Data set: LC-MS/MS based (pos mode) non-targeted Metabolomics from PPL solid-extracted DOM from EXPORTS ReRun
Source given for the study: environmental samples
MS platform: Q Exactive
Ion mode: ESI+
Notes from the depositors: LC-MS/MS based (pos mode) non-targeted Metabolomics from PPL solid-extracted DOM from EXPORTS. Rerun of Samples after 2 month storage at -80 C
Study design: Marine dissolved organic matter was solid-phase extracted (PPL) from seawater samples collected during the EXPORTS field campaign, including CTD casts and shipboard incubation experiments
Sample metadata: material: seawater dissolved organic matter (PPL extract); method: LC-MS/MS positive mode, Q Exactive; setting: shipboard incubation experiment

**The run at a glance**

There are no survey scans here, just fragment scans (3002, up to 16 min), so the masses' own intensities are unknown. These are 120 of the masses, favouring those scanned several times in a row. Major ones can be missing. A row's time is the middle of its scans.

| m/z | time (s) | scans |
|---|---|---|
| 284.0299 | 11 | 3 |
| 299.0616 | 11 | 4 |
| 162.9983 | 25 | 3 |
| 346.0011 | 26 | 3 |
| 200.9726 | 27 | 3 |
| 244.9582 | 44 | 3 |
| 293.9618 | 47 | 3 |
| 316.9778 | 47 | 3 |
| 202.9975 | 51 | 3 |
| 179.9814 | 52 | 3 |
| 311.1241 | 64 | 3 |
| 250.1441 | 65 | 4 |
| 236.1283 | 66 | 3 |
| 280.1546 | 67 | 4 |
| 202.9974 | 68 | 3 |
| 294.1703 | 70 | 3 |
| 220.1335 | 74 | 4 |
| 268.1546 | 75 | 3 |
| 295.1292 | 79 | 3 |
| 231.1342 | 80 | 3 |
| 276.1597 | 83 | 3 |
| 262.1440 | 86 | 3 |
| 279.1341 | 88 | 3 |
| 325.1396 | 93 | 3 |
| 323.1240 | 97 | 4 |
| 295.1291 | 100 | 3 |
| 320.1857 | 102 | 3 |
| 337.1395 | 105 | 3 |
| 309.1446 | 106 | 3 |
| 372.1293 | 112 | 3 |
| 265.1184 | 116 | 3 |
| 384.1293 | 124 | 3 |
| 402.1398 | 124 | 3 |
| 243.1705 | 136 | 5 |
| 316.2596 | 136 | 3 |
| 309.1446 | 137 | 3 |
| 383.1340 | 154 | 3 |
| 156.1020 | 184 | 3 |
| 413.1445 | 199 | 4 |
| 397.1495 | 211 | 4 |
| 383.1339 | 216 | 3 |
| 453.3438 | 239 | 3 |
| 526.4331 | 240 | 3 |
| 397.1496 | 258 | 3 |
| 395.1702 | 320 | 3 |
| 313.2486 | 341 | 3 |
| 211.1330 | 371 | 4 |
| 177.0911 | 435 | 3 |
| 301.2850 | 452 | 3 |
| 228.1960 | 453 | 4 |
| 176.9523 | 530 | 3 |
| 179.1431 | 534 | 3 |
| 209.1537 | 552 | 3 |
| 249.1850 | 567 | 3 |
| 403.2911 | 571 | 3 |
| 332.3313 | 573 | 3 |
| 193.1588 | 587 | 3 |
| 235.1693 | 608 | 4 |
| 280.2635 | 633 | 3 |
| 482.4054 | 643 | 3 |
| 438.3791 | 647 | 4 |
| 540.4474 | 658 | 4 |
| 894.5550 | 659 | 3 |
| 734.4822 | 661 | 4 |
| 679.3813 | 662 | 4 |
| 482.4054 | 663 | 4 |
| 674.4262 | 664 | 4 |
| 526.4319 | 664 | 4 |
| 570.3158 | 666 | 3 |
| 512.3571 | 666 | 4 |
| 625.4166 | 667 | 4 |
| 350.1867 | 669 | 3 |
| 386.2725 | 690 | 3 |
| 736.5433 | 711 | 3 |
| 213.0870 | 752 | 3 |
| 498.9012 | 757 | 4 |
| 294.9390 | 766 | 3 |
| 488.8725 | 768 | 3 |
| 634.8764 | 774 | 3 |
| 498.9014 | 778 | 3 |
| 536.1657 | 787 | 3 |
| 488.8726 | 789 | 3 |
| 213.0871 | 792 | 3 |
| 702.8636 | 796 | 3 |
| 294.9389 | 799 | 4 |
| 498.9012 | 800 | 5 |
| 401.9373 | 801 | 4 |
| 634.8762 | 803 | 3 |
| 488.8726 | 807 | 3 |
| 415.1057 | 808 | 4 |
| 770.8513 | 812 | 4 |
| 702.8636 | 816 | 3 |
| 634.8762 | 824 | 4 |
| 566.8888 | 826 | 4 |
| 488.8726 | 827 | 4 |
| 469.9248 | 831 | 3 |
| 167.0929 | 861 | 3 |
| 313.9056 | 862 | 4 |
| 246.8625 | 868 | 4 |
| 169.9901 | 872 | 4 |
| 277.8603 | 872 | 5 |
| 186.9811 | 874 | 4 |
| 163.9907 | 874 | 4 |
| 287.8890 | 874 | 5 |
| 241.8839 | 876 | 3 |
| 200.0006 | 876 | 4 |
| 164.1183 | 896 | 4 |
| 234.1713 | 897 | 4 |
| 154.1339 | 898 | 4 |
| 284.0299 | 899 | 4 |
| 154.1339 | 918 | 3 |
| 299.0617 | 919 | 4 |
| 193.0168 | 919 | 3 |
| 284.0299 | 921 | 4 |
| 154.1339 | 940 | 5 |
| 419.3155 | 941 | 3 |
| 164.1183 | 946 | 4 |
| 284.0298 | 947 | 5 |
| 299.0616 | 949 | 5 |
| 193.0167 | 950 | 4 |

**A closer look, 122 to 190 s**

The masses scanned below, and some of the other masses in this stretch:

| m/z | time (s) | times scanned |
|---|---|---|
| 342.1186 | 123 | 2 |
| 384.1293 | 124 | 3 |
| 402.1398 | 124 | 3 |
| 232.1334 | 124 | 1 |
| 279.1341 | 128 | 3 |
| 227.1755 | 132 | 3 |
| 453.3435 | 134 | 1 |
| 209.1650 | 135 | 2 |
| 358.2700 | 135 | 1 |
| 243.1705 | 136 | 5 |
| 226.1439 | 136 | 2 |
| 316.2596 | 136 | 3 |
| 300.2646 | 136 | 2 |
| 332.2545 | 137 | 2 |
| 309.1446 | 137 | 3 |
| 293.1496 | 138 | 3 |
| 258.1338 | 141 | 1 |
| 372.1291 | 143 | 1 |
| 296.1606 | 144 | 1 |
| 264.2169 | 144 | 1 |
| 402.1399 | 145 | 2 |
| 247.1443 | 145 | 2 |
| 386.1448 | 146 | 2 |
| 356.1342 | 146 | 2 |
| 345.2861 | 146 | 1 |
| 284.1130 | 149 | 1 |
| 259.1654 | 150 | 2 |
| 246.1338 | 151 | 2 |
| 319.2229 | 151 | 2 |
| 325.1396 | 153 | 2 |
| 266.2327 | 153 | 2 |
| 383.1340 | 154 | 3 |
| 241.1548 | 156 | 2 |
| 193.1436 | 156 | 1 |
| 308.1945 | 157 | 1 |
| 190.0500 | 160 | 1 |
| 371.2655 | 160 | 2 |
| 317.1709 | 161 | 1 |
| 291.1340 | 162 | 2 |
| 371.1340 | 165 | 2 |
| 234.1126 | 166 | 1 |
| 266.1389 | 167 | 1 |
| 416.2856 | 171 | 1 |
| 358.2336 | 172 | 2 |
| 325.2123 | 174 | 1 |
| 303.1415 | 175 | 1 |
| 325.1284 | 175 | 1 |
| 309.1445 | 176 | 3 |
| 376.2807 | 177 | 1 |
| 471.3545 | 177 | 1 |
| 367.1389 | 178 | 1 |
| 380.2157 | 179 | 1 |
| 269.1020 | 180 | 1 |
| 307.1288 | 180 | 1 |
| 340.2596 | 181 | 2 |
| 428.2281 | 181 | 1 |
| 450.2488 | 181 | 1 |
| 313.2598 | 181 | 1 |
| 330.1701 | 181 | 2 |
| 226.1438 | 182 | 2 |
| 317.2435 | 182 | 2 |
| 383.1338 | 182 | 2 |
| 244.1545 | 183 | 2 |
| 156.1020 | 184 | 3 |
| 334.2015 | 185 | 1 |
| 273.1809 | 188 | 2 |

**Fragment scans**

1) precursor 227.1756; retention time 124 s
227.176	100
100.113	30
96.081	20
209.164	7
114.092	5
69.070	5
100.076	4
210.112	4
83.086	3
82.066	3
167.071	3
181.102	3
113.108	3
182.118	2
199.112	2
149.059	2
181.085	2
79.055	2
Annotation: Composition C12H23N2O2+; not identified further. Estimated probability 0.97.
Peak formulas, by exact mass: 69.070 C5H9+ (C7H14N2O2 lost) | 79.055 C6H7+ (C6H16N2O2 lost) | 82.066 C5H8N+ (C7H15NO2 lost) | 83.086 C6H11+ (C6H12N2O2 lost) | 96.081 C6H10N+ (C6H13NO2 lost) | 100.076 C5H10NO+ (C7H13NO lost) | 100.113 C6H14N+ (C6H9NO2 lost) | 113.108 C6H13N2+ (C6H10O2 lost) | 114.092 C6H12NO+ (C6H11NO lost) | 182.118 C10H16NO2+ (C2H7N lost) | 227.176 precursor

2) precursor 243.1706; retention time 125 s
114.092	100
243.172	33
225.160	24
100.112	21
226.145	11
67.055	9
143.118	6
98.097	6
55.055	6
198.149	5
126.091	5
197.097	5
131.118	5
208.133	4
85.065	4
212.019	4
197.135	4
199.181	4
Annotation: Composition C12H23N2O3+; not identified further. Estimated probability 0.99.
Peak formulas, by exact mass: 55.055 C4H7+ (C8H16N2O3 lost) | 67.055 C5H7+ (C7H16N2O3 lost) | 85.065 C5H9O+ (C7H14N2O2 lost) | 98.097 C6H12N+ (C6H11NO3 lost) | 100.112 C6H14N+ (C6H9NO3 lost) | 114.092 C6H12NO+ (C6H11NO2 lost) | 126.091 C7H12NO+ (C5H11NO2 lost) | 131.118 C6H15N2O+ (C6H8O2 lost) | 143.118 C7H15N2O+ (C5H8O2 lost) | 198.149 C11H20NO2+ (CH3NO lost) | 208.133 C12H18NO2+ (H2O + NH3 lost) | 225.160 C12H21N2O2+ (H2O lost) | 226.145 C12H20NO3+ (NH3 lost) | 243.172 precursor

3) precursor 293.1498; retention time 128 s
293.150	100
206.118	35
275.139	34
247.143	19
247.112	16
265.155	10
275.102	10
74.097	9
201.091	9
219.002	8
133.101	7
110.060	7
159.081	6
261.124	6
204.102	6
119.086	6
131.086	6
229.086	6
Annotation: Composition C15H21N2O4+; not identified further. Estimated probability 0.94.
Possible structures for C15H20N2O4 [M+H]+ (probability): Epiderstatin, CC1CC(C)C(O)=NC1=CC(=O)CC1CC(=O)N=C(O)C1 (0.28) | something else (0.72)
Peak formulas, by exact mass: 74.097 C4H12N+ | 110.060 C6H8NO+ (C9H13NO3 lost) | 119.086 C9H11+ (C6H10N2O4 lost) | 131.086 C10H11+ (C5H10N2O4 lost) | 133.101 C10H13+ (C5H8N2O4 lost) | 159.081 C11H11O+ (C4H10N2O3 lost) | 201.091 C13H13O2+ (C2H8N2O2 lost) | 204.102 C12H14NO2+ (C3H7NO2 lost) | 206.118 C12H16NO2+ (C3H5NO2 lost) | 229.086 C14H13O3+ | 261.124 C14H17N2O3+ (CH4O lost) | 265.155 C14H21N2O3+ (CO lost) | 275.139 C15H19N2O3+ (H2O lost) | 293.150 precursor

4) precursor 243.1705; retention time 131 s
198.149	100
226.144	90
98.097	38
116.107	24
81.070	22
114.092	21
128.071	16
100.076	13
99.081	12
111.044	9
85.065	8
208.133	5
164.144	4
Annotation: Composition C12H23N2O3+; not identified further. Estimated probability 1.00.
Peak formulas, by exact mass: 81.070 C6H9+ (C6H14N2O3 lost) | 85.065 C5H9O+ (C7H14N2O2 lost) | 98.097 C6H12N+ (C6H11NO3 lost) | 99.081 C6H11O+ (C6H12N2O2 lost) | 100.076 C5H10NO+ (C7H13NO2 lost) | 111.044 C6H7O2+ (C6H16N2O lost) | 114.092 C6H12NO+ (C6H11NO2 lost) | 116.107 C6H14NO+ (C6H9NO2 lost) | 128.071 C6H10NO2+ (C6H13NO lost) | 198.149 C11H20NO2+ (CH3NO lost) | 208.133 C12H18NO2+ (H2O + NH3 lost) | 226.144 C12H20NO3+ (NH3 lost)

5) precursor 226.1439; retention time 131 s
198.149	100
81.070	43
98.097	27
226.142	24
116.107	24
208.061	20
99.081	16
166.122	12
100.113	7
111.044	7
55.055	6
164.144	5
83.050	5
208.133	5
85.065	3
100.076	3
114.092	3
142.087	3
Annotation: Composition C12H20NO3+; not identified further. Estimated probability 1.00.
Peak formulas, by exact mass: 55.055 C4H7+ (C8H13NO3 lost) | 81.070 C6H9+ (C6H11NO3 lost) | 83.050 C5H7O+ (C7H13NO2 lost) | 98.097 C6H12N+ (C6H8O3 lost) | 99.081 C6H11O+ (C6H9NO2 lost) | 100.113 C6H14N+ (C6H6O3 lost) | 111.044 C6H7O2+ (C6H13NO lost) | 116.107 C6H14NO+ (C6H6O2 lost) | 164.144 C11H18N+ (CH2O3 lost) | 166.122 C10H16NO+ (C2H4O2 lost) | 198.149 C11H20NO2+ (CO lost) | 208.133 C12H18NO2+ (H2O lost) | 226.142 precursor

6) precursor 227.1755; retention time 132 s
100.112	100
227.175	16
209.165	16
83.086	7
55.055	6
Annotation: Composition C12H23N2O2+; not identified further. Estimated probability 1.00.
Peak formulas, by exact mass: 55.055 C4H7+ (C8H16N2O2 lost) | 83.086 C6H11+ (C6H12N2O2 lost) | 100.112 C6H14N+ (C6H9NO2 lost) | 209.165 C12H21N2O+ (H2O lost) | 227.175 precursor

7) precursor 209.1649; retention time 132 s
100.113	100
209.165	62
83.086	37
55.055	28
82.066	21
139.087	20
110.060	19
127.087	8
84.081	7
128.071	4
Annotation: Composition C12H21N2O+; not identified further. Estimated probability 1.00.
Peak formulas, by exact mass: 55.055 C4H7+ (C8H14N2O lost) | 82.066 C5H8N+ (C7H13NO lost) | 83.086 C6H11+ (C6H10N2O lost) | 84.081 C5H10N+ (C7H11NO lost) | 100.113 C6H14N+ (C6H7NO lost) | 110.060 C6H8NO+ (C6H13N lost) | 127.087 C6H11N2O+ (C6H10 lost) | 139.087 C7H11N2O+ (C5H10 lost) | 209.165 precursor

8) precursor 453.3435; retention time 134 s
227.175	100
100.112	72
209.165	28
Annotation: Composition C24H45N4O4+; not identified further. Estimated probability 0.91.
Peak formulas, by exact mass: 100.112 C6H14N+ | 209.165 C12H21N2O+ | 227.175 C12H23N2O2+

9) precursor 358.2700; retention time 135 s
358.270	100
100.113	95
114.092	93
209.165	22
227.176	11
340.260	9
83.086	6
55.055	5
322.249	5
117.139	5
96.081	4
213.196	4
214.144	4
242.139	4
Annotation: Likely formula C18H35N3O4 ([M+H]+, ion C18H36N3O4+). Estimated probability 0.97. Likely class: Fatty Acyls.
Possible structures for C18H35N3O4 [M+H]+ (probability): 6-[6-(6-aminohexanoylamino)hexanoylamino]hexanoic acid, NCCCCCC(=O)NCCCCCC(=O)NCCCCCC(=O)O (0.06) | NCCCCCCNC(=O)CCCCC(=O)NCCCCCC(=O)O (in silico) (0.05) | something else (0.89)
Peak formulas, by exact mass: 55.055 C4H7+ | 83.086 C6H11+ | 96.081 C6H10N+ | 100.113 C6H14N+ | 114.092 C6H12NO+ | 117.139 C6H17N2+ | 209.165 C12H21N2O+ (C6H15NO3 lost) | 213.196 C12H25N2O+ (C6H11NO3 lost) | 214.144 C11H20NO3+ (C7H16N2O lost) | 227.176 C12H23N2O2+ (C6H13NO2 lost) | 242.139 C12H20NO4+ (C6H16N2 lost) | 322.249 C18H32N3O2+ (2 H2O lost) | 340.260 C18H34N3O3+ (H2O lost) | 358.270 precursor

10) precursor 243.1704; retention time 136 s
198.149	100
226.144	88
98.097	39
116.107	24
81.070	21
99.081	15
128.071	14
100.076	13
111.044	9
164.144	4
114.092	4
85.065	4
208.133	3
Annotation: Composition C12H23N2O3+; not identified further. Estimated probability 1.00.
Peak formulas, by exact mass: 81.070 C6H9+ (C6H14N2O3 lost) | 98.097 C6H12N+ (C6H11NO3 lost) | 99.081 C6H11O+ (C6H12N2O2 lost) | 100.076 C5H10NO+ (C7H13NO2 lost) | 111.044 C6H7O2+ (C6H16N2O lost) | 116.107 C6H14NO+ (C6H9NO2 lost) | 128.071 C6H10NO2+ (C6H13NO lost) | 164.144 C11H18N+ (CH5NO3 lost) | 198.149 C11H20NO2+ (CH3NO lost) | 226.144 C12H20NO3+ (NH3 lost)

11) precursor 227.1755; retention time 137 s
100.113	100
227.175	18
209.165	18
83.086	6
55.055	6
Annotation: Composition C12H23N2O2+; not identified further. Estimated probability 1.00.
Peak formulas, by exact mass: 55.055 C4H7+ (C8H16N2O2 lost) | 83.086 C6H11+ (C6H12N2O2 lost) | 100.113 C6H14N+ (C6H9NO2 lost) | 209.165 C12H21N2O+ (H2O lost) | 227.175 precursor

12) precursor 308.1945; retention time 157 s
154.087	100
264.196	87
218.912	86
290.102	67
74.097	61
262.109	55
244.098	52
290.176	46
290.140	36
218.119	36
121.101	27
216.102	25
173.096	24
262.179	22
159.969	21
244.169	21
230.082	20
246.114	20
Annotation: Small ions: 154.087 C8H12NO2+, 121.101 C9H13+.

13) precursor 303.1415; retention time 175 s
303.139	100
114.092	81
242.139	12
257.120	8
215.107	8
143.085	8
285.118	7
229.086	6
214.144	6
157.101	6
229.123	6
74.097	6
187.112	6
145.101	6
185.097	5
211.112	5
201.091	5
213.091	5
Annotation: Likely calcium adduct ion: CaC12H27N2O2S+. Estimated probability 0.51.

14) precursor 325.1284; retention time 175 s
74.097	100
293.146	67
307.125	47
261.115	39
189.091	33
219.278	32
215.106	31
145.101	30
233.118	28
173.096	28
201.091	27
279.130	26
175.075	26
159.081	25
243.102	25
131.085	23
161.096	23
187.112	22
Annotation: Likely formula C16H20O7 ([M+H]+, ion C16H21O7+). A better scan would help confirm this. Estimated probability 0.72.
Peak formulas, by exact mass: 131.085 C10H11+ (C6H10O7 lost) | 145.101 C11H13+ (C5H8O7 lost) | 159.081 C11H11O+ (C5H10O6 lost) | 161.096 C11H13O+ (C5H8O6 lost) | 173.096 C12H13O+ (C4H8O6 lost) | 187.112 C13H15O+ (C3H6O6 lost) | 189.091 C12H13O2+ (C4H8O5 lost) | 201.091 C13H13O2+ (C3H8O5 lost) | 233.118 C14H17O3+ (C2H4O4 lost) | 243.102 C15H15O3+

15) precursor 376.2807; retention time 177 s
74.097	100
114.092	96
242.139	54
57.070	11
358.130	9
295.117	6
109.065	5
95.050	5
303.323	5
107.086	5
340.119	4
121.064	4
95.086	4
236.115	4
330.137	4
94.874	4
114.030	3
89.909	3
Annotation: Best ion formula, uncertain: C18H38N3O5+. This ion alone may not settle the call. Estimated probability 0.78.
Peak formulas, by exact mass: 57.070 C4H9+ | 74.097 C4H12N+ | 95.050 C6H7O+ | 95.086 C7H11+ | 107.086 C8H11+ | 109.065 C7H9O+ | 114.092 C6H12NO+

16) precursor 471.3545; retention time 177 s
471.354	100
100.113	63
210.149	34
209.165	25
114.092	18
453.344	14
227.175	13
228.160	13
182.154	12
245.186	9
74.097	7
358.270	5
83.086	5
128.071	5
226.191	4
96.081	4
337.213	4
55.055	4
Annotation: Tentatively NCCCCCCNC(=O)CCCCC(=O)NCCCCCCNC(=O)CCCCC(=O)O or a related isomer (C24H46N4O5, [M+H]+). Estimated probability 0.52.
Possible structures for C24H46N4O5 [M+H]+ (probability): NCCCCCCNC(=O)CCCCC(=O)NCCCCCCNC(=O)CCCCC(=O)O (0.40) | something else (0.60)
Peak formulas, by exact mass: 55.055 C4H7+ | 74.097 C4H12N+ | 83.086 C6H11+ | 96.081 C6H10N+ | 100.113 C6H14N+ | 114.092 C6H12NO+ | 128.071 C6H10NO2+ | 182.154 C11H20NO+ | 209.165 C12H21N2O+ | 210.149 C12H20NO2+ | 227.175 C12H23N2O2+ | 228.160 C12H22NO3+ | 245.186 C12H25N2O3+ | 453.344 C24H45N4O4+ (H2O lost) | 471.354 precursor

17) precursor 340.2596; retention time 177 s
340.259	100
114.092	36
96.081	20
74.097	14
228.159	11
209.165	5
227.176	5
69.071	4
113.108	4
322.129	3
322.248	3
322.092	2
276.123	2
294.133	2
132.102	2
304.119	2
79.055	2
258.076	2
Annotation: Best ion formula, uncertain: C18H34N3O3+. Estimated probability 0.79.
Possible structures (probability): 6-[6-(6-aminohexanoylamino)hexanoylamino]hexanoic acid, NCCCCCC(=O)NCCCCCC(=O)NCCCCCC(=O)O as [M+H-H2O]+ (0.18) | O=C1CCCCCNC(=O)CCCCCNC(=O)CCCCCN1 as [M+H]+ (0.16) | something else (0.66)
Peak formulas, by exact mass: 69.071 C5H9+ | 74.097 C4H12N+ | 79.055 C6H7+ | 96.081 C6H10N+ | 113.108 C6H13N2+ | 114.092 C6H12NO+ | 132.102 C6H14NO2+ | 209.165 C12H21N2O+ (C6H13NO2 lost) | 227.176 C12H23N2O2+ (C6H11NO lost) | 228.159 C12H22NO3+ (C6H12N2 lost) | 340.259 precursor

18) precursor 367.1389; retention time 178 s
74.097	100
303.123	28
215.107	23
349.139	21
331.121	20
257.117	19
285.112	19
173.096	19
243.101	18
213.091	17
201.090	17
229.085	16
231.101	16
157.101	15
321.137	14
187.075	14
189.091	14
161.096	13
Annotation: Neutral losses: CH2O2 + H2O to 303.123. Small ions: 173.096 C12H13O+, 74.097 C4H12N+.

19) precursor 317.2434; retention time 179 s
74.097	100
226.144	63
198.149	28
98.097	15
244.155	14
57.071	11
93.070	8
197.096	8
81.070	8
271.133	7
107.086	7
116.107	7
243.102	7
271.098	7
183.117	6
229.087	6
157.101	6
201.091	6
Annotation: Likely formula C16H32N2O4 ([M+H]+, ion C16H33N2O4+). A better scan would help confirm this. Estimated probability 0.83.
Possible structures for C16H32N2O4 [M+H]+ (probability): O=C(CCCCC(=O)NCCCCCO)NCCCCCO (in silico) (0.12) | something else (0.88)
Peak formulas, by exact mass: 57.071 C4H9+ | 74.097 C4H12N+ | 81.070 C6H9+ | 93.070 C7H9+ | 98.097 C6H12N+ | 107.086 C8H11+ | 116.107 C6H14NO+ | 157.101 C12H13+ | 198.149 C11H20NO2+ (C5H13NO2 lost) | 244.155 C12H22NO4+ (C4H11N lost)

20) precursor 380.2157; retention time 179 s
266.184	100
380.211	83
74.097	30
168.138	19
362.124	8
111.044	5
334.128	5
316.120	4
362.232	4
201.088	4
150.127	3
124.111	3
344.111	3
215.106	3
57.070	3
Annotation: Small ions: 168.138 C10H18NO+, 111.044 C6H7O2+, 74.097 C4H12N+.

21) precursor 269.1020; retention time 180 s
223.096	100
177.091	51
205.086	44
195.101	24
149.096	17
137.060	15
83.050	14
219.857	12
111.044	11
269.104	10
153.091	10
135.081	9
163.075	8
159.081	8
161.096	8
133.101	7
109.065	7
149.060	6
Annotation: Likely formula C13H16O6 ([M+H]+, ion C13H17O6+). Estimated probability 0.85.
Peak formulas, by exact mass: 83.050 C5H7O+ (C8H10O5 lost) | 109.065 C7H9O+ (C6H8O5 lost) | 111.044 C6H7O2+ (C7H10O4 lost) | 133.101 C10H13+ (C3H4O6 lost) | 135.081 C9H11O+ (C4H6O5 lost) | 137.060 C8H9O2+ (C5H8O4 lost) | 149.060 C9H9O2+ (C4H8O4 lost) | 149.096 C10H13O+ (C3H4O5 lost) | 153.091 C9H13O2+ (C4H4O4 lost) | 159.081 C11H11O+ (C2H6O5 lost) | 161.096 C11H13O+ (C2H4O5 lost) | 163.075 C10H11O2+ (C3H6O4 lost) | 177.091 C11H13O2+ (C2H4O4 lost) | 205.086 C12H13O3+ (CH2O2 + H2O lost) | 269.104 precursor

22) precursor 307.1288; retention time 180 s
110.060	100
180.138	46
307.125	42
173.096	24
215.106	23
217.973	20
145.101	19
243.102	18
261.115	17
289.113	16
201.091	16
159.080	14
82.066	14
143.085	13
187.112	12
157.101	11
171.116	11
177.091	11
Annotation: Small ions: 145.101 C11H13+, 143.085 C11H11+, 110.060 C6H8NO+, 82.066 C5H8N+. Ranked ion formulas (unconfirmed): C15H19N2O5+, score 0.28.

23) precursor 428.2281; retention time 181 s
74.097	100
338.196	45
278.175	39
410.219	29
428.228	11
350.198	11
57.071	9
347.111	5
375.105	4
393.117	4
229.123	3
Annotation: Best ion formula, uncertain: C21H34NO8+. Estimated probability 0.61.
Peak formulas, by exact mass: 57.071 C4H9+ | 74.097 C4H12N+ | 278.175 C16H24NO3+ (C5H10O5 lost) | 350.198 C19H28NO5+ (C2H6O3 lost) | 410.219 C21H32NO7+ (H2O lost) | 428.228 precursor

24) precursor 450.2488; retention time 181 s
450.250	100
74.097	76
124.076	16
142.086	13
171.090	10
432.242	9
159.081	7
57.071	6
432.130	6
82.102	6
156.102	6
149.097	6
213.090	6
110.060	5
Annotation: Best ion formula, uncertain: C24H36NO7+. Estimated probability 0.61.
Peak formulas, by exact mass: 57.071 C4H9+ | 74.097 C4H12N+ | 110.060 C6H8NO+ | 124.076 C7H10NO+ | 142.086 C7H12NO2+ | 149.097 C10H13O+ | 156.102 C8H14NO2+ | 159.081 C11H11O+ | 450.250 precursor

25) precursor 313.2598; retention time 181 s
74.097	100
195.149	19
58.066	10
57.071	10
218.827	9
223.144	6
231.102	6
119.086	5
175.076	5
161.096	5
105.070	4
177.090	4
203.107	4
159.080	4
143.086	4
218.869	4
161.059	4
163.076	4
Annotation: Small ions: 119.086 C9H11+, 74.097 C4H12N+. Ranked ion formulas (unconfirmed): C16H33N4O2+, score 0.16.

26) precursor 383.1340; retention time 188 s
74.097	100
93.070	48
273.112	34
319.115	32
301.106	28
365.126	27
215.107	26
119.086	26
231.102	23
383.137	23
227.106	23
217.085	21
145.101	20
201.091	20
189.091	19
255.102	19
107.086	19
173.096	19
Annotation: Likely formula C18H22O9 ([M+H]+, ion C18H23O9+). Estimated probability 0.92.
Peak formulas, by exact mass: 93.070 C7H9+ | 107.086 C8H11+ | 119.086 C9H11+ | 145.101 C11H13+ | 173.096 C12H13O+ | 189.091 C12H13O2+ (C6H10O7 lost) | 201.091 C13H13O2+ (C5H10O7 lost) | 215.107 C14H15O2+ (C4H8O7 lost) | 231.102 C14H15O3+ (C4H8O6 lost) | 255.102 C16H15O3+ | 273.112 C16H17O4+ (C2H6O5 lost) | 383.137 precursor

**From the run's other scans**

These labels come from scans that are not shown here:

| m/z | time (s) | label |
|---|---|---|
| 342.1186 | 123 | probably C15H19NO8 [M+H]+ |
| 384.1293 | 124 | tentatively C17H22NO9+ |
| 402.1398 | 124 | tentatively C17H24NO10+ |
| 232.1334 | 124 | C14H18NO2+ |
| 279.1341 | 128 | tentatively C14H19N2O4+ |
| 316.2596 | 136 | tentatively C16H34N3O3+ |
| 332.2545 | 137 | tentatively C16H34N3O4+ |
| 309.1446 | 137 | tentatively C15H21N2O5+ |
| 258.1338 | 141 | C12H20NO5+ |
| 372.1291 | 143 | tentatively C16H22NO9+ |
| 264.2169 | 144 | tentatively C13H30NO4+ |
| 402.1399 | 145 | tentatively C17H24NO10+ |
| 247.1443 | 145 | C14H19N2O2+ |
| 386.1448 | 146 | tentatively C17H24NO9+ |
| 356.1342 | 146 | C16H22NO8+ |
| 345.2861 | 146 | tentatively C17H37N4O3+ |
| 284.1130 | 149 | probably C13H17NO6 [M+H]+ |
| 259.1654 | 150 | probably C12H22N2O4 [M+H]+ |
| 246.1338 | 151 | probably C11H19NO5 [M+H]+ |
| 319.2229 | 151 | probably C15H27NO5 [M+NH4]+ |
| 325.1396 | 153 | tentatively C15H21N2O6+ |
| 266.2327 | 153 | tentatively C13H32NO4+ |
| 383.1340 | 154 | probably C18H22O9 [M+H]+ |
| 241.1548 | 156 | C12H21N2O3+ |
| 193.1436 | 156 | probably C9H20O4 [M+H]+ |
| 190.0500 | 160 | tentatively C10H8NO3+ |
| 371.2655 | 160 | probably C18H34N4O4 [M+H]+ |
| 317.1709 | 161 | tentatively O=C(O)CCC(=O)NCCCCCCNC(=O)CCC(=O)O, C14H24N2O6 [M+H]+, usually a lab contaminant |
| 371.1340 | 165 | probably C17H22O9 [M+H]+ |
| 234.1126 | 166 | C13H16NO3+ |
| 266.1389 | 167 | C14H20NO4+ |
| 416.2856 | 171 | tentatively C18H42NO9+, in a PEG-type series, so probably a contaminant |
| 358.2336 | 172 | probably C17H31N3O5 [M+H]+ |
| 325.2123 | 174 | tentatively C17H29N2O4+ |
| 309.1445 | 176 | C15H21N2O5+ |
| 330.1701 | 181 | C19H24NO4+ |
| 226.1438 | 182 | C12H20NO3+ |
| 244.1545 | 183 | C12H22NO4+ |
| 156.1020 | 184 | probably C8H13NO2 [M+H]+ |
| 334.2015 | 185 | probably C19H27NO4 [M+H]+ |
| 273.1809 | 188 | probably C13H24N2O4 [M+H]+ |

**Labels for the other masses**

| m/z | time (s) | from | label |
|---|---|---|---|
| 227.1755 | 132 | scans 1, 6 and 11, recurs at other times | C12H23N2O2+ (perhaps background, or a peak's tail) |
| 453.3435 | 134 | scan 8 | C24H45N4O4+ |
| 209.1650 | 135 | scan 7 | C12H21N2O+ |
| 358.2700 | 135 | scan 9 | probably C18H35N3O4 [M+H]+ |
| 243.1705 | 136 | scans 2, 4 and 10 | C12H23N2O3+ |
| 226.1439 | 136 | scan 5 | C12H20NO3+ |
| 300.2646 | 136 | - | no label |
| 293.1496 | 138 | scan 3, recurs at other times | C15H21N2O4+ (perhaps background, or a peak's tail) |
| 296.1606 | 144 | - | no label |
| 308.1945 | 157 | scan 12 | no label |
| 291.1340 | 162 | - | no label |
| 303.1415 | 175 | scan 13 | probably a calcium adduct ion |
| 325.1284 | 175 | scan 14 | probably C16H20O7 [M+H]+ |
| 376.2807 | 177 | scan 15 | tentatively C18H38N3O5+ |
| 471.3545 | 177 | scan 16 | tentatively NCCCCCCNC(=O)CCCCC(=O)NCCCCCCNC(=O)CCCCC(=O)O or an isomer, C24H46N4O5 [M+H]+, usually a lab contaminant |
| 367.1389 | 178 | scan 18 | no label |
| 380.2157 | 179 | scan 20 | no label |
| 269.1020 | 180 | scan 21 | probably C13H16O6 [M+H]+ |
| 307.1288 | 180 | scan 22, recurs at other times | no label (perhaps background, or a peak's tail) |
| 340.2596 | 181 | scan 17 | tentatively C18H34N3O3+ |
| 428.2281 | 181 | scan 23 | tentatively C21H34NO8+ |
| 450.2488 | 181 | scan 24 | tentatively C24H36NO7+ |
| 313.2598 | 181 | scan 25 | no label |
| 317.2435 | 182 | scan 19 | probably C16H32N2O4 [M+H]+ |
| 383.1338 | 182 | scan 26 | probably C18H22O9 [M+H]+ |